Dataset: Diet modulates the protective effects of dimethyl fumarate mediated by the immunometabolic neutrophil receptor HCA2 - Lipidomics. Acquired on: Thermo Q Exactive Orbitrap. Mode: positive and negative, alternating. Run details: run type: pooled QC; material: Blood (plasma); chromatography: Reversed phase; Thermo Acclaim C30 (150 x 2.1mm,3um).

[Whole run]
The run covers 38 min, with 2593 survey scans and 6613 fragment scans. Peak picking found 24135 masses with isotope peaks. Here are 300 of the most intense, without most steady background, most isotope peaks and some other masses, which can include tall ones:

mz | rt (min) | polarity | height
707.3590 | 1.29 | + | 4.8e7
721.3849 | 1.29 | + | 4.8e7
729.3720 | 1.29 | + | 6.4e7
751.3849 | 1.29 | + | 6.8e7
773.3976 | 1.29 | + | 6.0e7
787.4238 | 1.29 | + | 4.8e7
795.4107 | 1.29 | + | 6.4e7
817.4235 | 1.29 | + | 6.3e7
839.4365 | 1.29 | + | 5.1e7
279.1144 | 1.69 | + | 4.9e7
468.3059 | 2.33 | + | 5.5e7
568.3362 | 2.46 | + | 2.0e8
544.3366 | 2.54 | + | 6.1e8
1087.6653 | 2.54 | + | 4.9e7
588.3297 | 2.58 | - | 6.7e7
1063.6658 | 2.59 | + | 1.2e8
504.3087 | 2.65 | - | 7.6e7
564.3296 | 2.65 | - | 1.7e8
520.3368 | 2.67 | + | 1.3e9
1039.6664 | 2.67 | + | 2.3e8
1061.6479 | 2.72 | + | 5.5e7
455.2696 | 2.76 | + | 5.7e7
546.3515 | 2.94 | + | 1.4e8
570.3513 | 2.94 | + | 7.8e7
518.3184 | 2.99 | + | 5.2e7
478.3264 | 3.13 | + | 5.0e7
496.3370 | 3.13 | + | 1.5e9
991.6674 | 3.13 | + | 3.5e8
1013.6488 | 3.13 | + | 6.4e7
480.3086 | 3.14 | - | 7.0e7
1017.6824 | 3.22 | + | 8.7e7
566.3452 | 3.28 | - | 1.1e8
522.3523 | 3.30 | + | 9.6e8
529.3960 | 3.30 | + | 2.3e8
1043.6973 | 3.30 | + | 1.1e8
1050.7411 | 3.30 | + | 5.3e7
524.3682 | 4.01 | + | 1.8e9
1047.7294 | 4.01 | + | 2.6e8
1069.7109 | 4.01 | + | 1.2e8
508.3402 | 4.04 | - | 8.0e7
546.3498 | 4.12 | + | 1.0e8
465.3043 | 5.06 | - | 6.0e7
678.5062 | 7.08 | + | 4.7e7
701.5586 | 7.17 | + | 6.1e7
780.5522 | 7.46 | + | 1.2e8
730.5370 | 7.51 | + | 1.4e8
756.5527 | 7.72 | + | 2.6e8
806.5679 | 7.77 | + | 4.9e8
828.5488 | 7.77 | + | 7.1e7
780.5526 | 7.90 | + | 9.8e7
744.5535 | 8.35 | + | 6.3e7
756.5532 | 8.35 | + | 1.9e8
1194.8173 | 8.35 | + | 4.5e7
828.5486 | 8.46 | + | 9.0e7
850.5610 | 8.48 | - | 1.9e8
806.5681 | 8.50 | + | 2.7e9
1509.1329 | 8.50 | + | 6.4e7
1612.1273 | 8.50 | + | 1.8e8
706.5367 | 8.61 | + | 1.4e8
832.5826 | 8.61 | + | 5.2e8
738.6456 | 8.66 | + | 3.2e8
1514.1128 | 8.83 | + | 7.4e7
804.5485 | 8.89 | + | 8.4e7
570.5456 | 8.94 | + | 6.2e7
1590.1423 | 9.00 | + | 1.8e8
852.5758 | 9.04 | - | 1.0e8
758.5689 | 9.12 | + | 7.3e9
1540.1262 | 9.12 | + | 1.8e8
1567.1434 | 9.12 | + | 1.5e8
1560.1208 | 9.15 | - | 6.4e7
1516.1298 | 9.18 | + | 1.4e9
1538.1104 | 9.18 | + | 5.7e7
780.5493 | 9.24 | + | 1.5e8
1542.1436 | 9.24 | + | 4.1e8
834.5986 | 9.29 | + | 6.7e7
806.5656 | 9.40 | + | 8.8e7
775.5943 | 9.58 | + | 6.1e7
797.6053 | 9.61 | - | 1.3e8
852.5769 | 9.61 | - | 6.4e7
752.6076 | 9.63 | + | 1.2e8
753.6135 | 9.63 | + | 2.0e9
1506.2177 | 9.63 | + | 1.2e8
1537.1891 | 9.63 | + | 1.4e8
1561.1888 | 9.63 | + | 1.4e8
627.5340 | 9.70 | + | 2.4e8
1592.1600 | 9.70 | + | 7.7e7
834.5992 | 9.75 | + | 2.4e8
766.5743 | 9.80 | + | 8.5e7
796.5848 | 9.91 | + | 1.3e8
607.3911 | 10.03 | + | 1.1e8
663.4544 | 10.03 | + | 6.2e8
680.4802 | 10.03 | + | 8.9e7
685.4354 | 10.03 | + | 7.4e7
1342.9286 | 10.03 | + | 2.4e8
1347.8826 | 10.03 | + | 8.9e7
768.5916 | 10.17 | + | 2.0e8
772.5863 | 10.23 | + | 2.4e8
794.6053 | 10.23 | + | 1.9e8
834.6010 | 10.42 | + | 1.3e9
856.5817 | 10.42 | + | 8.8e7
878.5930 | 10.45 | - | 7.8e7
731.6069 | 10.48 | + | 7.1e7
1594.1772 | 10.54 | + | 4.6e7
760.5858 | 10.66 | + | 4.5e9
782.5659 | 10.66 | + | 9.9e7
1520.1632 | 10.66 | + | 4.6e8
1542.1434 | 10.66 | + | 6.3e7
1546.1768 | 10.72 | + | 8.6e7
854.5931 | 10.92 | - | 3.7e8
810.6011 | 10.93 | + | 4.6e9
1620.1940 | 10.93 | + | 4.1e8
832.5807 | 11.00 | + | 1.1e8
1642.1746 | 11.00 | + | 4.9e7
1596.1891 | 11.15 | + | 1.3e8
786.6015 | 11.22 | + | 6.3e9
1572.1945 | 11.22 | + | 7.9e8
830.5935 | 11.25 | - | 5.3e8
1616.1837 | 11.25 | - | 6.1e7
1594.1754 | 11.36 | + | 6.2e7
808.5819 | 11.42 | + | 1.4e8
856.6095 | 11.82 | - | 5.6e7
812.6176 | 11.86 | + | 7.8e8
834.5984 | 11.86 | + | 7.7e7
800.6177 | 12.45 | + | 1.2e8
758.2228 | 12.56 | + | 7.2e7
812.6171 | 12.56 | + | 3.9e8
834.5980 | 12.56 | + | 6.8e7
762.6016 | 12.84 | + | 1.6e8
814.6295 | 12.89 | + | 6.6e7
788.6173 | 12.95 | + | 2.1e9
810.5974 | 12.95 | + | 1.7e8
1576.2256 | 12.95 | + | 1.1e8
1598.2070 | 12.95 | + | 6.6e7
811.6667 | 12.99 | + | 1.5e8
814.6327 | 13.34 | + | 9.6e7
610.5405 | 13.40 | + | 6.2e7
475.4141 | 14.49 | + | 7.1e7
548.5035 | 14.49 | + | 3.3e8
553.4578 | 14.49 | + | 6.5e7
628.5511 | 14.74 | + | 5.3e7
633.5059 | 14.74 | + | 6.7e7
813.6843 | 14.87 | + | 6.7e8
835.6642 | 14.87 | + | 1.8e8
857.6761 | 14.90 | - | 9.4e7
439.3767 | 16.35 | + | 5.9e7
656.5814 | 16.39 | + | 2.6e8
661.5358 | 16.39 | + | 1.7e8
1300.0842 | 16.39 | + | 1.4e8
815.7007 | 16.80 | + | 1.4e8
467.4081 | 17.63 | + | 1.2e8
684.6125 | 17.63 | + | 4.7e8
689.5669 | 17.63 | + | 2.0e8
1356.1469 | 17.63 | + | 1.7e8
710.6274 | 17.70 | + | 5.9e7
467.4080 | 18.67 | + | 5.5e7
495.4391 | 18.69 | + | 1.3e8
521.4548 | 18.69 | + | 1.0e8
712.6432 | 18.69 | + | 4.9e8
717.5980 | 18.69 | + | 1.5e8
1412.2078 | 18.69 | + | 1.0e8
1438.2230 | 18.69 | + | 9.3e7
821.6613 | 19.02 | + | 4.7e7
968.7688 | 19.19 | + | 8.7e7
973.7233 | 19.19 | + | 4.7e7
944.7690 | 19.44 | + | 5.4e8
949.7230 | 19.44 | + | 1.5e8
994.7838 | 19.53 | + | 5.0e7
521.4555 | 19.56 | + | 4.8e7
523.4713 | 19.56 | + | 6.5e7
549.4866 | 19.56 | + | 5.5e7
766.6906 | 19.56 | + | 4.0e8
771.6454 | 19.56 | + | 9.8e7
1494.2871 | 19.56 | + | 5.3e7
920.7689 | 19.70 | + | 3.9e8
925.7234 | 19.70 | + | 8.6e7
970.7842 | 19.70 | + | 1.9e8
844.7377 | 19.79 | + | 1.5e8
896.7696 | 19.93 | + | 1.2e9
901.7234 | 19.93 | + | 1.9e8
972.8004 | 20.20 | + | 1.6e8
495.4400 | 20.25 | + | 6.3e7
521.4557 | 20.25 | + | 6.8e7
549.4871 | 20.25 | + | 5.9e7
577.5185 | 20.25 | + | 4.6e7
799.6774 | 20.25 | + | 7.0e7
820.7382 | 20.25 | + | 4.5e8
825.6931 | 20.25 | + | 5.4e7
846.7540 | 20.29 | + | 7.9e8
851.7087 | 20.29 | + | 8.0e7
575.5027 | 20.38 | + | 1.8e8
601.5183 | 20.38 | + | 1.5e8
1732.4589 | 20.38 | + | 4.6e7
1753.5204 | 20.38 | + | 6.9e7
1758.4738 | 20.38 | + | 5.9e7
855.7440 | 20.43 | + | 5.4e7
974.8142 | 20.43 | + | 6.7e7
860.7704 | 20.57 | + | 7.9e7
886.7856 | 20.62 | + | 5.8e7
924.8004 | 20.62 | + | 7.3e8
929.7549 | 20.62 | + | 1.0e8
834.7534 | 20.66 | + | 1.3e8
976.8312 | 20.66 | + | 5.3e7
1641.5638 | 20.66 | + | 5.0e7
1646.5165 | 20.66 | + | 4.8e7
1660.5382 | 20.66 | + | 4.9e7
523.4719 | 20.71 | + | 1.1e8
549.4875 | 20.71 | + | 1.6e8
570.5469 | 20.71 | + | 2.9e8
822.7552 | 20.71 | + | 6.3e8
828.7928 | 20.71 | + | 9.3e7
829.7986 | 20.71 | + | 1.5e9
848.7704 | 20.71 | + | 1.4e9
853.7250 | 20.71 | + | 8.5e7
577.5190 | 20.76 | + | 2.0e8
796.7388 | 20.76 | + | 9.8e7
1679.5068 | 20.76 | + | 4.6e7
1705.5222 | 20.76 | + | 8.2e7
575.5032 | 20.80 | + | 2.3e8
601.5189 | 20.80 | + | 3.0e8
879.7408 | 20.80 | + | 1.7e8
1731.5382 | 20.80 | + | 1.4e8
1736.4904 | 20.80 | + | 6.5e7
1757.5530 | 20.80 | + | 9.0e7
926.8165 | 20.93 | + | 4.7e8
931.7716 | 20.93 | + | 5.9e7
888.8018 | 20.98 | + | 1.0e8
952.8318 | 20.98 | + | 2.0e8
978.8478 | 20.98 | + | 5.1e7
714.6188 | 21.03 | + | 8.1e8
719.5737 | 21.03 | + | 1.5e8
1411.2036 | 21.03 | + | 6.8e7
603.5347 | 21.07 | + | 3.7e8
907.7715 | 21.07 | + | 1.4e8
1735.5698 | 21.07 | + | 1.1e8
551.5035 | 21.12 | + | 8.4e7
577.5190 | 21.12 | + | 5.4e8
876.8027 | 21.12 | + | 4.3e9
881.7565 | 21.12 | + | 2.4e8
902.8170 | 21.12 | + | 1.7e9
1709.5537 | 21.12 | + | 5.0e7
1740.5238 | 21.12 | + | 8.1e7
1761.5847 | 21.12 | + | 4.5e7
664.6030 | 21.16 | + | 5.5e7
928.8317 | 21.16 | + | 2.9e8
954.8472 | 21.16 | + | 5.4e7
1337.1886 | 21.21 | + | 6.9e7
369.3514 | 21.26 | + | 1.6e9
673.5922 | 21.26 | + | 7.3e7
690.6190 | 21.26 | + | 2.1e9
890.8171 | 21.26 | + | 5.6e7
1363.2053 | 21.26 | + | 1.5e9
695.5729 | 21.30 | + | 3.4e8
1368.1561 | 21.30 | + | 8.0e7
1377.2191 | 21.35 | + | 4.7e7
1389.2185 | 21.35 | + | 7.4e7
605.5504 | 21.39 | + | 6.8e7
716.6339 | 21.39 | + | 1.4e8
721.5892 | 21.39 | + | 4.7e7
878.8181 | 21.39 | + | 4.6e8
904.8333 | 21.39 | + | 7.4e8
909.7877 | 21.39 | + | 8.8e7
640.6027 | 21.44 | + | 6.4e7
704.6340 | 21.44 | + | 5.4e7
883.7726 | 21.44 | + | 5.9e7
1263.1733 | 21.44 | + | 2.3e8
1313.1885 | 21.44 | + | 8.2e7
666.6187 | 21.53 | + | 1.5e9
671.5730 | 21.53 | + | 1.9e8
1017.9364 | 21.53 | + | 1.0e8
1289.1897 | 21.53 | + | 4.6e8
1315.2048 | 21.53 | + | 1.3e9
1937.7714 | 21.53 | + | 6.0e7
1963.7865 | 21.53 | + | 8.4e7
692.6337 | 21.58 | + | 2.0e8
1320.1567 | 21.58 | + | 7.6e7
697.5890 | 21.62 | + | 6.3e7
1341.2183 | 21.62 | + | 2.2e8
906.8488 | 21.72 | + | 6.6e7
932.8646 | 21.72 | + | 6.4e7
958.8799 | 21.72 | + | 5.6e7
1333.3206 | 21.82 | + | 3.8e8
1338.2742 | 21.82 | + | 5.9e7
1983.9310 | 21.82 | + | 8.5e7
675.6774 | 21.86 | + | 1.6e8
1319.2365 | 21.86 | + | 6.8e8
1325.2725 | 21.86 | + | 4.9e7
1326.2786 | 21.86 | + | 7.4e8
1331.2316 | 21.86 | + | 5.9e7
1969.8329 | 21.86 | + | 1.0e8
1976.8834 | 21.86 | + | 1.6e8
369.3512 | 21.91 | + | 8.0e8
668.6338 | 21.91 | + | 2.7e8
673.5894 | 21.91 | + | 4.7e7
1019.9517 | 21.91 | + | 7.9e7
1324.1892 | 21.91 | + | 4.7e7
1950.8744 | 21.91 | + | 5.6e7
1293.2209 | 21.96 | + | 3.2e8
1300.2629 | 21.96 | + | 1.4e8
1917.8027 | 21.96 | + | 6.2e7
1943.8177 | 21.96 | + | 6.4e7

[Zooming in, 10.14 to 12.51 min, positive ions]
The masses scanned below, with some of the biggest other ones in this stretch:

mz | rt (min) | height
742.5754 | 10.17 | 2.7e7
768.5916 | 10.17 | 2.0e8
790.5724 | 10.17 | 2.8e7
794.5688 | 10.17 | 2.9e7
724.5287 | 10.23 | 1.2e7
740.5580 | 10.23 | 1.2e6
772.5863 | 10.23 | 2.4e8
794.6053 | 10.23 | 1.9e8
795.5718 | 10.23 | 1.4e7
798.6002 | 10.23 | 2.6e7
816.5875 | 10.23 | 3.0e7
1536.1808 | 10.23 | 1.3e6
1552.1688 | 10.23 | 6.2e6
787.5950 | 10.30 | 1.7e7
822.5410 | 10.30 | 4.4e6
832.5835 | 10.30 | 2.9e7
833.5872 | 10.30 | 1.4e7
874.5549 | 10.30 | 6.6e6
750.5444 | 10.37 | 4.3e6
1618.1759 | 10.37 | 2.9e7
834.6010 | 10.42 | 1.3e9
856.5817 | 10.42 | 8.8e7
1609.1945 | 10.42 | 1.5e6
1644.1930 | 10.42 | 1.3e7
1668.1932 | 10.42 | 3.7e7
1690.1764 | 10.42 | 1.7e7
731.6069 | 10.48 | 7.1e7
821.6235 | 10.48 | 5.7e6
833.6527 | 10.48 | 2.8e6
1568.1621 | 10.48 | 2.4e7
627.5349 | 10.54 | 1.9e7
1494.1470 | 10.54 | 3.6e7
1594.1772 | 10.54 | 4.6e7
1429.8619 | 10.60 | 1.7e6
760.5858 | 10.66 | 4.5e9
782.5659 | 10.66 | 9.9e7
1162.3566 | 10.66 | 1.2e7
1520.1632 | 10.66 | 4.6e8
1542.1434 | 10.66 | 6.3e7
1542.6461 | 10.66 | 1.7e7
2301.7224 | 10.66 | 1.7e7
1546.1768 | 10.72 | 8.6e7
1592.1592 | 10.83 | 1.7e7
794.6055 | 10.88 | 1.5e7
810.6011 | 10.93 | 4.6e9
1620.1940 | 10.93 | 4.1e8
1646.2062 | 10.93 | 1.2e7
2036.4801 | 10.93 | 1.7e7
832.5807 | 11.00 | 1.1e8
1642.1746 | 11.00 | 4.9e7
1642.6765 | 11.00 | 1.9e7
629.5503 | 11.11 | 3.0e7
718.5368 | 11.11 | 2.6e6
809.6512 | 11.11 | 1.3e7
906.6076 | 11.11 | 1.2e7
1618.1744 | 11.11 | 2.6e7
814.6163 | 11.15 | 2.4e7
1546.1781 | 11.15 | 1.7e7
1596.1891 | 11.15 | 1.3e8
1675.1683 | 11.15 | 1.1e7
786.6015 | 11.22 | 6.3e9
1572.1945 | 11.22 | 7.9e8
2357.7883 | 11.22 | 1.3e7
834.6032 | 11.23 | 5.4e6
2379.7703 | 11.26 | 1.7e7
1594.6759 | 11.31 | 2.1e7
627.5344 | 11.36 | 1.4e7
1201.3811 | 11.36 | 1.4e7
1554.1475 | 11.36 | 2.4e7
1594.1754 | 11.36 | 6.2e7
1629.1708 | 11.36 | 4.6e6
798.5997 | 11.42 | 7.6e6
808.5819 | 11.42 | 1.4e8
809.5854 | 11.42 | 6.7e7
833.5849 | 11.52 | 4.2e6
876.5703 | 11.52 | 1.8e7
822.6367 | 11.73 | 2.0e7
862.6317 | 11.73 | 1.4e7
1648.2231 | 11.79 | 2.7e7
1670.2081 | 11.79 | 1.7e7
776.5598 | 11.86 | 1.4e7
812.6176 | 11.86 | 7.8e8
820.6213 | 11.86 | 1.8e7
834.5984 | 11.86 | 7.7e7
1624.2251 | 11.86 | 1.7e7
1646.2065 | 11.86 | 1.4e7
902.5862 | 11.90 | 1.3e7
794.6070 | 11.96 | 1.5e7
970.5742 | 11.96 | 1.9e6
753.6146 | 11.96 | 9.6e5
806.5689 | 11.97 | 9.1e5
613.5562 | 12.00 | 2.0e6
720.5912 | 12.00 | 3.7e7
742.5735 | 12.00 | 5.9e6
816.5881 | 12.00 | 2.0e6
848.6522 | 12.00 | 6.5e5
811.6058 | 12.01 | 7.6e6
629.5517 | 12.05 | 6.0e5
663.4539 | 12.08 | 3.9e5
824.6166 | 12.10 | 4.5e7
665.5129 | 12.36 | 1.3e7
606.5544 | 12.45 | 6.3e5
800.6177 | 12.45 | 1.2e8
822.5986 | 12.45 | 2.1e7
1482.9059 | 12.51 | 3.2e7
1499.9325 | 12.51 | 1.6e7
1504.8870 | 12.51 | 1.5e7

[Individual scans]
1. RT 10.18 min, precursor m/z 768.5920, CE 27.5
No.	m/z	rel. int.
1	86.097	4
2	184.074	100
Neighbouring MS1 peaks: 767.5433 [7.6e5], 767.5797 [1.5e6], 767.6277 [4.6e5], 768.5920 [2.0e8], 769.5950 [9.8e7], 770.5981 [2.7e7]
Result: Lipid PC O-36:4 (C44H82NO7P, [M+H]+); chains and positions are not fixed.
Assigned peaks: m/z 184.074 C5H15NO4P+

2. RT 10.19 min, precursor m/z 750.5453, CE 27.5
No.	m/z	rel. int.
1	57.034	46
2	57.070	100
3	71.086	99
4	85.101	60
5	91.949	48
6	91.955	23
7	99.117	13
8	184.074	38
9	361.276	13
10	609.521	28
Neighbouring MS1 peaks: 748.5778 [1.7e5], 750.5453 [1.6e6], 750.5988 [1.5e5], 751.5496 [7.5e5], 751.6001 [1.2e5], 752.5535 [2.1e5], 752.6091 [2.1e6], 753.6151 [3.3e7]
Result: Ion formula C43H77NO7P+; adduct and structure open. Class: Glycerophospholipids. This scan alone may not settle the call.
Assigned peaks: m/z 57.034 C3H5O+; m/z 57.070 C4H9+; m/z 71.086 C5H11+; m/z 85.101 C6H13+; m/z 99.117 C7H15+; m/z 184.074 C5H15NO4P+; m/z 361.276 C23H37O3+

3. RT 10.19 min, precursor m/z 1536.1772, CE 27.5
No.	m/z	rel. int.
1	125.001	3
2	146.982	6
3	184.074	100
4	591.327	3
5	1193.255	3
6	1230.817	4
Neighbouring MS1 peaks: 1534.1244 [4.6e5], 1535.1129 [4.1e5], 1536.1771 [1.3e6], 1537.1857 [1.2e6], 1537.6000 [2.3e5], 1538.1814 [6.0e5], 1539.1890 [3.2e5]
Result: Elutes with scan 1, and the two masses fit one molecule, C44H82NO7P, as [M+H]+ there and [2M+H]+ here. Likely the lipid PC O-36:4 (C44H82NO7P, [2M+H]+). This ion alone may not settle the call.
Assigned peaks: m/z 184.074 C5H15NO4P+

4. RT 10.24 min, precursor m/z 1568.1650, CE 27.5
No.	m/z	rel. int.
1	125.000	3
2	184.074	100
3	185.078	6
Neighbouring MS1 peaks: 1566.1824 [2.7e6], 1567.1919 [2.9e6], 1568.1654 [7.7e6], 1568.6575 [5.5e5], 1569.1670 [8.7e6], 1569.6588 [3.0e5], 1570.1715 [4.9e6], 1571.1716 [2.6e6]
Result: Likely the lipid PC O-36:4;O (C44H82NO8P, [2M+H]+). This ion alone may not settle the call.
Assigned peaks: m/z 184.074 C5H15NO4P+

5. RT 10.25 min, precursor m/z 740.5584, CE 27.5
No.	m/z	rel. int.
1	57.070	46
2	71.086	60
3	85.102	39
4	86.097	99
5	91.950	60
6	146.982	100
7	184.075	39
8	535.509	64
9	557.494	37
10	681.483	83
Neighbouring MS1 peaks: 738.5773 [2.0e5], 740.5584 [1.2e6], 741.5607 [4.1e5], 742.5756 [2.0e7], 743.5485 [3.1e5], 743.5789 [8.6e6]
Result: Ion C40H80NNaO7P+, likely [M+Na]+ of C40H80NO7P; structure open. Class: Glycerophospholipids.
Assigned peaks: m/z 57.070 C4H9+; m/z 71.086 C5H11+; m/z 85.102 C6H13+; m/z 86.097 C5H12N+; m/z 146.982 C2H5NaO4P+; m/z 681.483 C37H71NaO7P+ (loss of C3H9N)

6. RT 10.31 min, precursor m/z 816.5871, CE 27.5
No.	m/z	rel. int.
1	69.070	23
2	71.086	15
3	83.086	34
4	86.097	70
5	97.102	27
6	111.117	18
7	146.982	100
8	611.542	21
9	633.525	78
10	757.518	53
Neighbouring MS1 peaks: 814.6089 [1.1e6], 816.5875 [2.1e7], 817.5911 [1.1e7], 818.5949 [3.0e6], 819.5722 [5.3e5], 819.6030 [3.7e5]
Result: Likely the lipid PC O-38:5 (C46H84NO7P, [M+Na]+). This ion alone may not settle the call.
Assigned peaks: m/z 69.070 C5H9+; m/z 71.086 C5H11+; m/z 83.086 C6H11+; m/z 86.097 C5H12N+; m/z 97.102 C7H13+; m/z 111.117 C8H15+; m/z 146.982 C2H5NaO4P+; m/z 757.518 C43H75NaO7P+ (loss of C3H9N)

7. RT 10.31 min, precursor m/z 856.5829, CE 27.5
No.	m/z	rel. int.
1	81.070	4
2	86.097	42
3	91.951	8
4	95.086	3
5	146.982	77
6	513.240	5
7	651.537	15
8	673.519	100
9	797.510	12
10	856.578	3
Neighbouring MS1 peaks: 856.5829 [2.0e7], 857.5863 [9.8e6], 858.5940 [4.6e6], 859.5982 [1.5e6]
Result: Ion C48H84NNaO8P+, likely [M+Na]+ of C48H84NO8P; structure open. Class: Glycerophospholipids.
Assigned peaks: m/z 86.097 C5H12N+; m/z 146.982 C2H5NaO4P+; m/z 513.240 C27H39NaO6P+; m/z 797.510 C45H75NaO8P+ (loss of C3H9N); m/z 856.578 C48H84NNaO8P+ precursor

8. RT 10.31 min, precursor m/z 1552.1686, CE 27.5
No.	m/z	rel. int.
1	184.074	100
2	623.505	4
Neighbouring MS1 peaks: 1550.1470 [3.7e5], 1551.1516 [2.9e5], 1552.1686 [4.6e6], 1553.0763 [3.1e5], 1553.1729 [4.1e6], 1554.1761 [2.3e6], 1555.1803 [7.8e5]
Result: Tentatively CCCCCCCCCCCCCC(=O)NC(COCCC(CCCCCCC)OC(=O)CCCCCCCCCCC)COP(=O)(O)OCCNC(=O)NCCOP(=O)(O)OCC(COCCC(CCCCCCC)OC(=O)CCCCCCCCCCC)NC(=O)CCCCCCCCCCCCC or a related isomer (C83H164N4O17P2, [M+H]+). This scan alone may not settle the call.
Assigned peaks: m/z 184.074 C5H15NO4P+

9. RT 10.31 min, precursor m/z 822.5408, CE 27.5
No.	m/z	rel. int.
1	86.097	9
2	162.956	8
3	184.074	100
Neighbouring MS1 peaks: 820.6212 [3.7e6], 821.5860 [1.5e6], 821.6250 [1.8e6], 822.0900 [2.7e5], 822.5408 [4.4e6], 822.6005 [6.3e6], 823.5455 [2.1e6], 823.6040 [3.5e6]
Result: Likely the lipid PC 36:3 (C44H82NO8P, [M+K]+). This ion alone may not settle the call. The spectrum may be mixed.
Assigned peaks: m/z 86.097 C5H12N+; m/z 162.956 C2H5KO4P+

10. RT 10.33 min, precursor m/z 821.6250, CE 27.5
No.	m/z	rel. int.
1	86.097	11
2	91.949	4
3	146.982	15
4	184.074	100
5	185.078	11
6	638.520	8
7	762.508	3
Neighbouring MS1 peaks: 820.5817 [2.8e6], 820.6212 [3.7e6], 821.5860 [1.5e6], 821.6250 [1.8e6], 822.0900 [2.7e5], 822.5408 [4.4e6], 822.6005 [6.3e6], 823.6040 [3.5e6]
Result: Likely the lipid PC O-40:6 (C48H86NO7P, [M+H]+). What was isolated is the M+1 isotope of that ion. The spectrum may be mixed.

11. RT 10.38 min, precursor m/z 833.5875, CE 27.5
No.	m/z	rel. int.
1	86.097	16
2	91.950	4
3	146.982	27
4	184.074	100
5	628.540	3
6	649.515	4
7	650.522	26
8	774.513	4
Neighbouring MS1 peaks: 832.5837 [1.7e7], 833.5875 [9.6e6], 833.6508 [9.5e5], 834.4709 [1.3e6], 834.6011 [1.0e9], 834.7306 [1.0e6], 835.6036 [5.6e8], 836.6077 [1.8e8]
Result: Ion formula C46H84NNaO8P+; adduct and structure open. Class: Glycerophospholipids. What was isolated is the M+1 isotope of that ion.

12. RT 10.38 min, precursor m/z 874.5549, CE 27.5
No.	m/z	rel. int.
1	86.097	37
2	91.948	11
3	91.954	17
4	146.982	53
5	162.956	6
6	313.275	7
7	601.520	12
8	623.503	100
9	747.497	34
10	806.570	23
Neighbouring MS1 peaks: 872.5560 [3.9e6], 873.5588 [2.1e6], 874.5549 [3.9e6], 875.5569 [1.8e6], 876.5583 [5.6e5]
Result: Best ion formula, uncertain: C47H82NNaO10P+. This ion alone may not settle the call.
Assigned peaks: m/z 86.097 C5H12N+; m/z 146.982 C2H5NaO4P+; m/z 313.275 C19H37O3+

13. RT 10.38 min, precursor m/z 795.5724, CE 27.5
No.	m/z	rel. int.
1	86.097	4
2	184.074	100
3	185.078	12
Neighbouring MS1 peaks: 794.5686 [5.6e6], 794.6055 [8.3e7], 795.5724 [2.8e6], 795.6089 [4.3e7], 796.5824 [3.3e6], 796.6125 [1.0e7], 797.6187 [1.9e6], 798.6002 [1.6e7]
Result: Best ion formula, uncertain: C45H81NO8P+. The spectrum may be mixed.

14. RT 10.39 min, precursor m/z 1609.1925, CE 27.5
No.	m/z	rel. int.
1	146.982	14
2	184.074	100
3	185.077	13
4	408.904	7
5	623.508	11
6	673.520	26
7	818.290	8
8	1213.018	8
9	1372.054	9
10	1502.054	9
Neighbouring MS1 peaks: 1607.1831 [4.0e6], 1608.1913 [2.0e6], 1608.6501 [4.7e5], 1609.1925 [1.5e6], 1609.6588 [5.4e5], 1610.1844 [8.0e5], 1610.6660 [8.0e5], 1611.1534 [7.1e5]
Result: Best ion formula, uncertain: C90H168N3O16P2+.
Assigned peaks: m/z 184.074 C5H15NO4P+

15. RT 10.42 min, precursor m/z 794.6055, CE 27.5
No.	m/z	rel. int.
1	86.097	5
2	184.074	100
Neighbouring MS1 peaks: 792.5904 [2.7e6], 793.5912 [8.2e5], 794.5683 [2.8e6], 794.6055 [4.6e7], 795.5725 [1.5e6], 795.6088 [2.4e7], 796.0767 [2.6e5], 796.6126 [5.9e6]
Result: Elutes with scan 6, and together they fit one molecule, C46H84NO7P, as [M+Na]+ there and [M+H]+ here. Lipid: PC O-38:5 (C46H84NO7P, [M+H]+).
Assigned peaks: m/z 86.097 C5H12N+; m/z 184.074 C5H15NO4P+

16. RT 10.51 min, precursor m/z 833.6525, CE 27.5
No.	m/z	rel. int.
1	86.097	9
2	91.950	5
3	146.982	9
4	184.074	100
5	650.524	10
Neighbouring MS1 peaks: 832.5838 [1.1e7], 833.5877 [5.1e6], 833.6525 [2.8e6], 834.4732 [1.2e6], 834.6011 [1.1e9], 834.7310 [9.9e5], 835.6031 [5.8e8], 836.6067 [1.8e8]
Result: Tentatively the lipid SM 44:6;O2 (C49H89N2O6P, [M+H]+). The spectrum may be mixed.
Assigned peaks: m/z 86.097 C5H12N+; m/z 184.074 C5H15NO4P+

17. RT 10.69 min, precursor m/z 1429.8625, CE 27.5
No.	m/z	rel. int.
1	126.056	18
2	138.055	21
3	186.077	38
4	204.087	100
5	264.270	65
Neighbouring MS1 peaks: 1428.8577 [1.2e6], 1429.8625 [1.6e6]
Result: Ion C69H126N3O27+, likely [M+H]+ of C69H125N3O27; structure open. What was isolated is the M+1 isotope of that ion.

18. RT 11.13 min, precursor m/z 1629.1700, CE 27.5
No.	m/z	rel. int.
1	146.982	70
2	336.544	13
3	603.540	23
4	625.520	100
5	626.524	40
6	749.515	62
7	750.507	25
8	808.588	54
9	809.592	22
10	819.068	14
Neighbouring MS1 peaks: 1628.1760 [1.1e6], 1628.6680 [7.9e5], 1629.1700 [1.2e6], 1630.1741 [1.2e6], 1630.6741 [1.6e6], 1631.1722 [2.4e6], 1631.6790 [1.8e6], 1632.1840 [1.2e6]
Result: Best ion formula, uncertain: C92H164N3O16P2+. This ion alone may not settle the call. Much of the strong signal is not assigned to this ion.

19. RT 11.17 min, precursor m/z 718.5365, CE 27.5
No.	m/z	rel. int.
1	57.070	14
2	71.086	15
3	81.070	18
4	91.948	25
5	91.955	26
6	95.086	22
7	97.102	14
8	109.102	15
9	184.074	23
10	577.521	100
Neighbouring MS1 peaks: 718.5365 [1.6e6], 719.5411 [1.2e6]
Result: Ion formula C39H77NO8P+; adduct and structure open. Class: Glycerophospholipids.
Assigned peaks: m/z 57.070 C4H9+; m/z 71.086 C5H11+; m/z 81.070 C6H9+; m/z 95.086 C7H11+; m/z 97.102 C7H13+; m/z 109.102 C8H13+; m/z 184.074 C5H15NO4P+; m/z 577.521 C37H69O4+ (loss of C2H8NO4P)

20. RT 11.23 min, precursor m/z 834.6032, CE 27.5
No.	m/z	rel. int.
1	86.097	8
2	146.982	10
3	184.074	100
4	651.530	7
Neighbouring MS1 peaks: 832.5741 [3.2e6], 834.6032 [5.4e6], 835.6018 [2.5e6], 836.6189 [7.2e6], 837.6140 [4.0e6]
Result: Lipid PC 40:6 (C48H84NO8P, [M+H]+); chains and positions are not fixed.
Assigned peaks: m/z 86.097 C5H12N+; m/z 184.074 C5H15NO4P+

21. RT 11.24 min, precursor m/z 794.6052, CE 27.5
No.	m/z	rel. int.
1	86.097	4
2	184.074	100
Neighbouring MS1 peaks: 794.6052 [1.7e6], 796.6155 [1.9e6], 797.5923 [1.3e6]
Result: ether phosphatidylcholine; PC O-38:5; C46H84NO7P; [M+H]+.
Assigned peaks: m/z 86.097 C5H12N+; m/z 184.074 C5H15NO4P+

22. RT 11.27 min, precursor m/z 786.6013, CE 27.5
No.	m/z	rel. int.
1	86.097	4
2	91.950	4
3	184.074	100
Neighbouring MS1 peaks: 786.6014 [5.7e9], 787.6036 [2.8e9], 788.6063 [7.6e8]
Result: [M+H]+ of PC 36:2, C44H84NO8P (rule-based lipid annotation).
Assigned peaks: m/z 86.097 C5H12N+; m/z 184.074 C5H15NO4P+

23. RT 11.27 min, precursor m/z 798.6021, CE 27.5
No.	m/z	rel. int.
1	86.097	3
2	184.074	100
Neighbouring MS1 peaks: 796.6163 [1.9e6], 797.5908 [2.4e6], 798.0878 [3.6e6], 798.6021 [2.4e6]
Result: Ion formula C45H85NO8P+; adduct and structure open. Class: Glycerophospholipids.
Assigned peaks: m/z 184.074 C5H15NO4P+

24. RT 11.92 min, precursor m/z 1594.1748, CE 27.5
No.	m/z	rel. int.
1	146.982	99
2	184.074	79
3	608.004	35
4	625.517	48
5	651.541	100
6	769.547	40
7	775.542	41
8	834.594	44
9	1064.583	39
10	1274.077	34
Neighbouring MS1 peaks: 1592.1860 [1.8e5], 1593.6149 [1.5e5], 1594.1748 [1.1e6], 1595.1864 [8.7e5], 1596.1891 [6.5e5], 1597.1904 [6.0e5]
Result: Best ion formula, uncertain: C88H168N2NaO16P2+. This ion alone may not settle the call. Much of the strong signal is not assigned to this ion.

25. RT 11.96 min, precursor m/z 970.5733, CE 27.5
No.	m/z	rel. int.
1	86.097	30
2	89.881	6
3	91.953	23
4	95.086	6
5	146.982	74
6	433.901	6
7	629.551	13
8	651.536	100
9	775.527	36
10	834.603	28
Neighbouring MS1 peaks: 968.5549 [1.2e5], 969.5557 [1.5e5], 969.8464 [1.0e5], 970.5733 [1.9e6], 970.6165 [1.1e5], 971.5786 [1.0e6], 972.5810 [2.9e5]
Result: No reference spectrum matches. No confident formula. Fragments with one fitting formula: 95.086 C7H11+, 86.097 C5H12N+.

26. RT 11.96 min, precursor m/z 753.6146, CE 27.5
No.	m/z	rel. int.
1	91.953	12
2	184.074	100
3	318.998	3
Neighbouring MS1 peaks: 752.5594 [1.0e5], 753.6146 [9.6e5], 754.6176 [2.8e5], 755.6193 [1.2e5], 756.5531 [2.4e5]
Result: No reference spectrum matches. Candidate ion formulas, none certain: C45H86O6P+, score 0.12.

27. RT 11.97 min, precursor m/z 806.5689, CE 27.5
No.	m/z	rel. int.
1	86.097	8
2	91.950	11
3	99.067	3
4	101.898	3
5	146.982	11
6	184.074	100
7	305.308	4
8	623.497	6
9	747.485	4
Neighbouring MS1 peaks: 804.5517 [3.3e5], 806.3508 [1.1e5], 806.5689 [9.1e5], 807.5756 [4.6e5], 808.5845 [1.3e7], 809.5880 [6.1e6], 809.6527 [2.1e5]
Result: Ion C46H81NO8P+, likely [M+H]+ of C46H80NO8P; structure open. Class: Glycerophospholipids.
Assigned peaks: m/z 86.097 C5H12N+; m/z 184.074 C5H15NO4P+

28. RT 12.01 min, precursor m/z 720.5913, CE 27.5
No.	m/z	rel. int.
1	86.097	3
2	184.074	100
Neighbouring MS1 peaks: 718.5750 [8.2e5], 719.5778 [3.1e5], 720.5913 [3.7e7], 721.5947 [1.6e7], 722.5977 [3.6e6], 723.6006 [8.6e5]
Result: Likely the lipid PC O-32:0 (C40H82NO7P, [M+H]+).
Assigned peaks: m/z 184.074 C5H15NO4P+

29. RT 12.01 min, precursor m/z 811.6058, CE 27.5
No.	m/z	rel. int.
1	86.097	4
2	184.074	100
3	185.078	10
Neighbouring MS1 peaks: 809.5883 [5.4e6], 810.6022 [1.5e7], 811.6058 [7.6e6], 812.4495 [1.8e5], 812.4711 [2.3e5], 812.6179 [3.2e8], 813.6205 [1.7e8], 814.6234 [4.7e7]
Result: Lipid PC 38:4 (C46H84NO8P, [M+H]+); chains and positions are not fixed. What was isolated is the M+1 isotope of that ion.

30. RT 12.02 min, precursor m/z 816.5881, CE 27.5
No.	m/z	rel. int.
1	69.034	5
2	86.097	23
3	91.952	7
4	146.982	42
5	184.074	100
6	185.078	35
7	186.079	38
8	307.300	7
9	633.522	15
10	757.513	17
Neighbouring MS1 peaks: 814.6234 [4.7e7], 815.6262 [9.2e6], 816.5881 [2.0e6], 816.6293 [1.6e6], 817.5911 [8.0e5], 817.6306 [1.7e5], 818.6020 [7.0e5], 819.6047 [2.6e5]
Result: Best ion formula, uncertain: C46H84NNaO7P+. Class: Glycerophospholipids.
Assigned peaks: m/z 69.034 C4H5O+; m/z 86.097 C5H12N+; m/z 146.982 C2H5NaO4P+; m/z 757.513 C43H75NaO7P+ (loss of C3H9N)

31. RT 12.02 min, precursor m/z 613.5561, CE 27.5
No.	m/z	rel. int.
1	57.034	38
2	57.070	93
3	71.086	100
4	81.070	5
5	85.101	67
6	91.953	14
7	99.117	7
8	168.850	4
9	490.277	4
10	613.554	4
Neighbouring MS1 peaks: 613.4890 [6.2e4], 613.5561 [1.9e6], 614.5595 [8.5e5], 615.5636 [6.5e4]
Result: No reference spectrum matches. Candidate ion formulas, none certain: C41H73O3+, score 0.89. If right, neutral C41H72O3, [M+H]+. Under C41H73O3+: assigned ions: 99.117 C7H15+, 85.101 C6H13+, 81.070 C6H9+, 71.086 C5H11+, 57.070 C4H9+, 57.034 C3H5O+.

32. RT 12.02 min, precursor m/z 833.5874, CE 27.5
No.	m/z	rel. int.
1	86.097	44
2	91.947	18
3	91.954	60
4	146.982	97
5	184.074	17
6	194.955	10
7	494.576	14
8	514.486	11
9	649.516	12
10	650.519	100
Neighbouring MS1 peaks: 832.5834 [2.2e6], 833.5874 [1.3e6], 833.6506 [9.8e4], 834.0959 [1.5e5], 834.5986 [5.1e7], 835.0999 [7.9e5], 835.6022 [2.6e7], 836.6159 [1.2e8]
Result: Likely the lipid PC 38:4 (C46H84NO8P, [M+Na]+). What was isolated is the M+1 isotope of that ion.

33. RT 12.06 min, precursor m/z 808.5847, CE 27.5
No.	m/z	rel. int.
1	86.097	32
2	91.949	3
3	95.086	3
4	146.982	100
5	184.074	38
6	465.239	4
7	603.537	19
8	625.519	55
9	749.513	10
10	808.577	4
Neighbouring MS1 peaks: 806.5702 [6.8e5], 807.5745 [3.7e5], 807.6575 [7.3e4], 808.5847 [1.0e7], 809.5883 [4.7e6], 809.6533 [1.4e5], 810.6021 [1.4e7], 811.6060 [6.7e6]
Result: Ion C44H84NNaO8P+, likely [M+Na]+ of C44H84NO8P; structure open. Class: Glycerophospholipids.
Assigned peaks: m/z 86.097 C5H12N+; m/z 146.982 C2H5NaO4P+; m/z 465.239 C23H39NaO6P+; m/z 749.513 C41H75NaO8P+ (loss of C3H9N); m/z 808.577 C44H84NNaO8P+ precursor

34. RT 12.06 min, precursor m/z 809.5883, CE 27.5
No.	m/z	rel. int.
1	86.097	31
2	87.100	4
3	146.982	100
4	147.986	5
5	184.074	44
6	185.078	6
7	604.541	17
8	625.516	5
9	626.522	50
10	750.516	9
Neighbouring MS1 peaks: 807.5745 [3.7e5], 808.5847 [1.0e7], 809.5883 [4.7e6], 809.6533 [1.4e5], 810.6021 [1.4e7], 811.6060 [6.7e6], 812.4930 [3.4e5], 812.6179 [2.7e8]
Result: Tentatively the lipid PC 36:2 (C44H84NO8P, [M+Na]+). What was isolated is the M+1 isotope of that ion.

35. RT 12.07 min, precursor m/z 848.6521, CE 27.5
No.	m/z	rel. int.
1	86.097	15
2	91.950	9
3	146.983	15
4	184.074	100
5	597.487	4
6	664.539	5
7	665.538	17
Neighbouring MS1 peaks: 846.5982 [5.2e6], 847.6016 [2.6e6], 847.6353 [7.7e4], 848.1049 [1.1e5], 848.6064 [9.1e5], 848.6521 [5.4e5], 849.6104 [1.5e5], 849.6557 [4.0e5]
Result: Ion C50H91NO7P+, likely [M+H]+ of C50H90NO7P; structure open. This scan alone may not settle the call. The spectrum may be mixed.
Assigned peaks: m/z 86.097 C5H12N+; m/z 184.074 C5H15NO4P+

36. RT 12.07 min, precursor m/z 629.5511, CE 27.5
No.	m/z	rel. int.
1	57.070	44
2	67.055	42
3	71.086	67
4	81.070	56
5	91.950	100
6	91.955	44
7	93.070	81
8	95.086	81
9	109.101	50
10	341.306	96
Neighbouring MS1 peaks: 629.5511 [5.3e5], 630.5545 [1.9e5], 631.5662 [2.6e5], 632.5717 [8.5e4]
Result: Best ion formula, uncertain: C41H73O4+. This scan alone may not settle the call.
Assigned peaks: m/z 57.070 C4H9+; m/z 67.055 C5H7+; m/z 71.086 C5H11+; m/z 81.070 C6H9+; m/z 93.070 C7H9+; m/z 95.086 C7H11+; m/z 109.101 C8H13+; m/z 341.306 C21H41O3+

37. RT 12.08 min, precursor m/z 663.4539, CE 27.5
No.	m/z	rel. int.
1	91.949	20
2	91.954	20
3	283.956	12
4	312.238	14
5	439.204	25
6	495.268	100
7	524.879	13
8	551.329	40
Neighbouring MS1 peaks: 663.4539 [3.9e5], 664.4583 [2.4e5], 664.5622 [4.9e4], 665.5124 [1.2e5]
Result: Likely Tris(2,4-di-tert-butylphenyl)phosphate, CC(C)(C)c1ccc(OP(=O)(Oc2ccc(C(C)(C)C)cc2C(C)(C)C)Oc2ccc(C(C)(C)C)cc2C(C)(C)C)c(C(C)(C)C)c1 or a close isomer (C42H63O4P, [M+H]+).
Assigned peaks: m/z 439.204 C26H32O4P+; m/z 495.268 C30H40O4P+ (loss of C12H24); m/z 551.329 C34H48O4P+ (loss of C8H16)
Candidates for C42H63O4P [M+H]+, with the chance of each: 33% Tris(2,4-di-tert-butylphenyl)phosphate, CC(C)(C)c1ccc(OP(=O)(Oc2ccc(C(C)(C)C)cc2C(C)(C)C)Oc2ccc(C(C)(C)C)cc2C(C)(C)C)c(C(C)(C)C)c1; 7% tris(3,5-ditert-butylphenyl) phosphate, CC(C)(C)c1cc(OP(=O)(Oc2cc(C(C)(C)C)cc(C(C)(C)C)c2)Oc2cc(C(C)(C)C)cc(C(C)(C)C)c2)cc(C(C)(C)C)c1; 60% not listed

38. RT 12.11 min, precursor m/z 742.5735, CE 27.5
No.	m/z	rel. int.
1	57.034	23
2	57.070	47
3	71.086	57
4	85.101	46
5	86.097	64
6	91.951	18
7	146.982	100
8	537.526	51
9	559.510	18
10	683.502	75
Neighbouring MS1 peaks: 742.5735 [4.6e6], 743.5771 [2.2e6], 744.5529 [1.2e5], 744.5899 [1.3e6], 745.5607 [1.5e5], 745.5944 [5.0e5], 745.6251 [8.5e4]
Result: Elutes with scan 28, and the two masses fit one molecule, C40H82NO7P, as [M+H]+ there and [M+Na]+ here. So this ion is probably C40H82NNaO7P+.
Assigned peaks: m/z 57.034 C3H5O+; m/z 57.070 C4H9+; m/z 71.086 C5H11+; m/z 85.101 C6H13+; m/z 86.097 C5H12N+; m/z 146.982 C2H5NaO4P+; m/z 537.526 C35H69O3+; m/z 683.502 C37H73NaO7P+ (loss of C3H9N)

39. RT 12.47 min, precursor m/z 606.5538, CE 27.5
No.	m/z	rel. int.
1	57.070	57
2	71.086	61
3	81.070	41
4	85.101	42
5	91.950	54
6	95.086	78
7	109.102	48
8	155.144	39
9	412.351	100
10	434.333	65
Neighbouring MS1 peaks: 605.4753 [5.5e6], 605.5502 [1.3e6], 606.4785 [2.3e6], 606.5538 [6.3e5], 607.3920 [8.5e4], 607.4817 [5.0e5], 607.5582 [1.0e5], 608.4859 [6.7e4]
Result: Ion formula C39H73O4+; adduct and structure open. Class: Glycerolipids. What was isolated is the M+1 isotope of that ion. The spectrum may be mixed.

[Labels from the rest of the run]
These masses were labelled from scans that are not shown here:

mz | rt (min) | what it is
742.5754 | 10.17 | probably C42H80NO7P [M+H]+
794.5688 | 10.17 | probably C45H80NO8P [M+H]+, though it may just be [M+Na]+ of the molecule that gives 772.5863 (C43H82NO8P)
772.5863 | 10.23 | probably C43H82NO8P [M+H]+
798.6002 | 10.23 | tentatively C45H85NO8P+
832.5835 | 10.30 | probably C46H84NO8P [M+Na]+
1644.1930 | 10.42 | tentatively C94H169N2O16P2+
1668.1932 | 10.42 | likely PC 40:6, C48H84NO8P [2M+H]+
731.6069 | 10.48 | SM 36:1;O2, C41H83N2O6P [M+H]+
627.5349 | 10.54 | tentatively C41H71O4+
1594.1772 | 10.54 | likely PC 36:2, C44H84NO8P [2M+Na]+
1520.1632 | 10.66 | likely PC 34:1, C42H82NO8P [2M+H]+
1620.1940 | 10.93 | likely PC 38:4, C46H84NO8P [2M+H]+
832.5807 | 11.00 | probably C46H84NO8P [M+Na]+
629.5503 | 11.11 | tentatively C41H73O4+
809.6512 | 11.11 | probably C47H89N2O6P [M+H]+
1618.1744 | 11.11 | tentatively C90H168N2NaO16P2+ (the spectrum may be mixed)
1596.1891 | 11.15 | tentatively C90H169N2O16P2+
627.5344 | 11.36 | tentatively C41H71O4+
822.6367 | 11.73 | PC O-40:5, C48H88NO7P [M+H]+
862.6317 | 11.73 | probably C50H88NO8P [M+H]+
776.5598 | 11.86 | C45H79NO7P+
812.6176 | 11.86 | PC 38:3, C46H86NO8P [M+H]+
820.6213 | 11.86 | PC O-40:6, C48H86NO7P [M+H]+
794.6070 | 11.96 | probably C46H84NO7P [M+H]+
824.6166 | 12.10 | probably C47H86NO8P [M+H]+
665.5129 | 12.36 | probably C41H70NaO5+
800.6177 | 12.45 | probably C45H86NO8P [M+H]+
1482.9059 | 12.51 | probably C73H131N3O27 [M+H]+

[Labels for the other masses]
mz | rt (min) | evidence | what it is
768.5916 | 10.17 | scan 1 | PC O-36:4, C44H82NO7P [M+H]+
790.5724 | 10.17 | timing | probably [M+Na]+ of the molecule that gives 768.5916 (PC O-36:4)
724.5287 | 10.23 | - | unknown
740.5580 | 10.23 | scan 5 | probably C40H80NO7P [M+Na]+
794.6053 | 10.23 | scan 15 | PC O-38:5, C46H84NO7P [M+H]+
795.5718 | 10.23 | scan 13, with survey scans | probably an isotope peak of 794.5688
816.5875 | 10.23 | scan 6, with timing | probably [M+Na]+ of the molecule that gives 794.6053 (PC O-38:5)
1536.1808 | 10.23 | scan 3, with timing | probably [2M+H]+ of the molecule that gives 768.5916 (PC O-36:4)
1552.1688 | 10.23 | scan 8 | tentatively CCCCCCCCCCCCCC(=O)NC(COCCC(CCCCCCC)OC(=O)CCCCCCCCCCC)COP(=O)(O)OCCNC(=O)NCCOP(=O)(O)OCC(COCCC(CCCCCCC)OC(=O)CCCCCCCCCCC)NC(=O)CCCCCCCCCCCCC or an isomer, C83H164N4O17P2 [M+H]+
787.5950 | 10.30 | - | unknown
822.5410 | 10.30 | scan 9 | likely PC 36:3, C44H82NO8P [M+K]+ (the spectrum may be mixed)
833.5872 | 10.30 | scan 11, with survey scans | probably an isotope peak of 832.5835
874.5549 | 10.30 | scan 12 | tentatively C47H82NNaO10P+
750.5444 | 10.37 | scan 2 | probably C43H77NO7P+
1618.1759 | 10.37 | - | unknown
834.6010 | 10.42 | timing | probably [M+H]+ of the molecule that gives 1668.1932 (likely PC 40:6)
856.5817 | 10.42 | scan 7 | probably C48H84NO8P [M+Na]+
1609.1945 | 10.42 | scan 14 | tentatively C90H168N3O16P2+
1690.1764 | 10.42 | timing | probably [2M+Na]+ of the molecule that gives 1668.1932 (likely PC 40:6)
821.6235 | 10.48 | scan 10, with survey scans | probably an isotope peak of 820.6205
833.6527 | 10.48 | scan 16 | tentatively SM 44:6;O2, C49H89N2O6P [M+H]+ (the spectrum may be mixed)
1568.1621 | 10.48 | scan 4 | likely PC O-36:4;O, C44H82NO8P [2M+H]+
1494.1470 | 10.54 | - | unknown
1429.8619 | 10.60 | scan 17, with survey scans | probably an isotope peak of 1428.8563
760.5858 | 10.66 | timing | probably [M+H]+ of the molecule that gives 1520.1632 (likely PC 34:1)
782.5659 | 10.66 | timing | probably [M+Na]+ of the molecule that gives 1520.1632 (likely PC 34:1)
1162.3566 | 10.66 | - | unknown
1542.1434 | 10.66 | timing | probably [2M+Na]+ of the molecule that gives 1520.1632 (likely PC 34:1)
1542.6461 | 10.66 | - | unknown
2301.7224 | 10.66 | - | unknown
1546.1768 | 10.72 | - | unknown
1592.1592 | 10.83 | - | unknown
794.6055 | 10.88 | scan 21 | PC O-38:5, C46H84NO7P [M+H]+
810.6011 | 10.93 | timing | probably [M+H]+ of the molecule that gives 1620.1940 (likely PC 38:4)
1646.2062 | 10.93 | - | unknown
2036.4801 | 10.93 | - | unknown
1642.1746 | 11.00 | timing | probably [2M+Na]+ of the molecule that gives 1620.1940 (likely PC 38:4)
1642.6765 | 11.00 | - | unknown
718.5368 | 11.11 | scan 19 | C39H77NO8P+
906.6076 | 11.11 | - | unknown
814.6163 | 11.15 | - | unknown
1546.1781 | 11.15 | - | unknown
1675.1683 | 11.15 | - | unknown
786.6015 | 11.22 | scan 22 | PC 36:2, C44H84NO8P [M+H]+
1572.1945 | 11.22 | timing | probably [2M+H]+ of the molecule that gives 786.6015 (PC 36:2)
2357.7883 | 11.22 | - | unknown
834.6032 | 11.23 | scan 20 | PC 40:6, C48H84NO8P [M+H]+
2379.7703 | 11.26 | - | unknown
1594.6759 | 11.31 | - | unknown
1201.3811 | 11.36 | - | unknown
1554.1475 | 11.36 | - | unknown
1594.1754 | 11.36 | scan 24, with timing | probably [2M+Na]+ of the molecule that gives 808.5819 (C44H84NO8P)
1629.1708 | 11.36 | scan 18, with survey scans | probably an isotope peak of 1628.1700, and not the ion that its scan alone suggests
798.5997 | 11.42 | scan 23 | C45H85NO8P+
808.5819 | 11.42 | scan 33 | probably C44H84NO8P [M+Na]+
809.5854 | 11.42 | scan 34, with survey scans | probably an isotope peak of 808.5819
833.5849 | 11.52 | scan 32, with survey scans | probably an isotope peak of 832.5816
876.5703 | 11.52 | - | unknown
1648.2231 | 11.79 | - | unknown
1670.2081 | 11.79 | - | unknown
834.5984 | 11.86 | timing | probably [M+Na]+ of the molecule that gives 812.6176 (PC 38:3)
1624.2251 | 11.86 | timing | probably [2M+H]+ of the molecule that gives 812.6176 (PC 38:3)
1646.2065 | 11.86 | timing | probably [2M+Na]+ of the molecule that gives 812.6176 (PC 38:3)
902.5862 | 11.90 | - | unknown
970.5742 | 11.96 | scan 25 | unknown
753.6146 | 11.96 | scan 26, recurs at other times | unknown (perhaps background, or a peak's tail)
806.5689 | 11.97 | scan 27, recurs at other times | probably C46H80NO8P [M+H]+ (perhaps background, or a peak's tail)
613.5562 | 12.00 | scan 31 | unknown
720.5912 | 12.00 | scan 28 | likely PC O-32:0, C40H82NO7P [M+H]+
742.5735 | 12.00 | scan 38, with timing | probably [M+Na]+ of the molecule that gives 720.5912 (likely PC O-32:0)
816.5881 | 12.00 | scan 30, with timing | probably [M+Na]+ of the molecule that gives 794.6070 (C46H84NO7P)
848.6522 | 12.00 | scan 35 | probably C50H90NO7P [M+H]+ (the spectrum may be mixed)
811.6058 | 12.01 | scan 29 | perhaps an isotope peak of C46H85NO8P+
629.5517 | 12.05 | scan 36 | tentatively C41H73O4+
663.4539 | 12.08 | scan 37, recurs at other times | likely Tris(2,4-di-tert-butylphenyl)phosphate or an isomer, C42H63O4P [M+H]+, usually a lab contaminant (perhaps background, or a peak's tail)
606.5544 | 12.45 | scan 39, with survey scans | probably an isotope peak of 605.5508
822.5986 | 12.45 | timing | probably [M+Na]+ of the molecule that gives 800.6177 (C45H86NO8P)
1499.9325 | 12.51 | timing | probably [M+NH4]+ of the molecule that gives 1482.9059 (C73H131N3O27)
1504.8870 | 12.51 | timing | probably [M+Na]+ of the molecule that gives 1482.9059 (C73H131N3O27)

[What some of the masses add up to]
- At 10.17 min, 3 masses probably come from one molecule, PC O-36:4 (C44H82NO7P): 768.5916 [M+H]+, 790.5724 [M+Na]+ and 1536.1808 [2M+H]+.
- At 10.23 min, 2 masses probably come from one molecule, PC O-38:5 (C46H84NO7P): 794.6053 [M+H]+ and 816.5875 [M+Na]+.
- At 10.42 min, 3 masses probably come from one molecule, likely PC 40:6 (C48H84NO8P): 1668.1932 [2M+H]+, 834.6010 [M+H]+ and 1690.1764 [2M+Na]+.
- At 10.66 min, 4 masses probably come from one molecule, likely PC 34:1 (C42H82NO8P): 1520.1632 [2M+H]+, 760.5858 [M+H]+, 782.5659 [M+Na]+ and 1542.1434 [2M+Na]+.
- At 10.93 min, 3 masses probably come from one molecule, likely PC 38:4 (C46H84NO8P): 1620.1940 [2M+H]+, 810.6011 [M+H]+ and 1642.1746 [2M+Na]+.
- At 11.22 min, 2 masses probably come from one molecule, PC 36:2 (C44H84NO8P): 786.6015 [M+H]+ and 1572.1945 [2M+H]+.
- At 11.42 min, 2 masses probably come from one molecule, C44H84NO8P: 808.5819 [M+Na]+ and 1594.1754 [2M+Na]+.
- At 11.86 min, 4 masses probably come from one molecule, PC 38:3 (C46H86NO8P): 812.6176 [M+H]+, 834.5984 [M+Na]+, 1624.2251 [2M+H]+ and 1646.2065 [2M+Na]+.
- At 11.96 min, 2 masses probably come from one molecule, C46H84NO7P: 794.6070 [M+H]+ and 816.5881 [M+Na]+.
- At 12.00 min, 2 masses probably come from one molecule, likely PC O-32:0 (C40H82NO7P): 720.5912 [M+H]+ and 742.5735 [M+Na]+.
- At 12.45 min, 2 masses probably come from one molecule, C45H86NO8P: 800.6177 [M+H]+ and 822.5986 [M+Na]+.
- At 12.51 min, 3 masses probably come from one molecule, C73H131N3O27: 1482.9059 [M+H]+, 1504.8870 [M+Na]+ and 1499.9325 [M+NH4]+.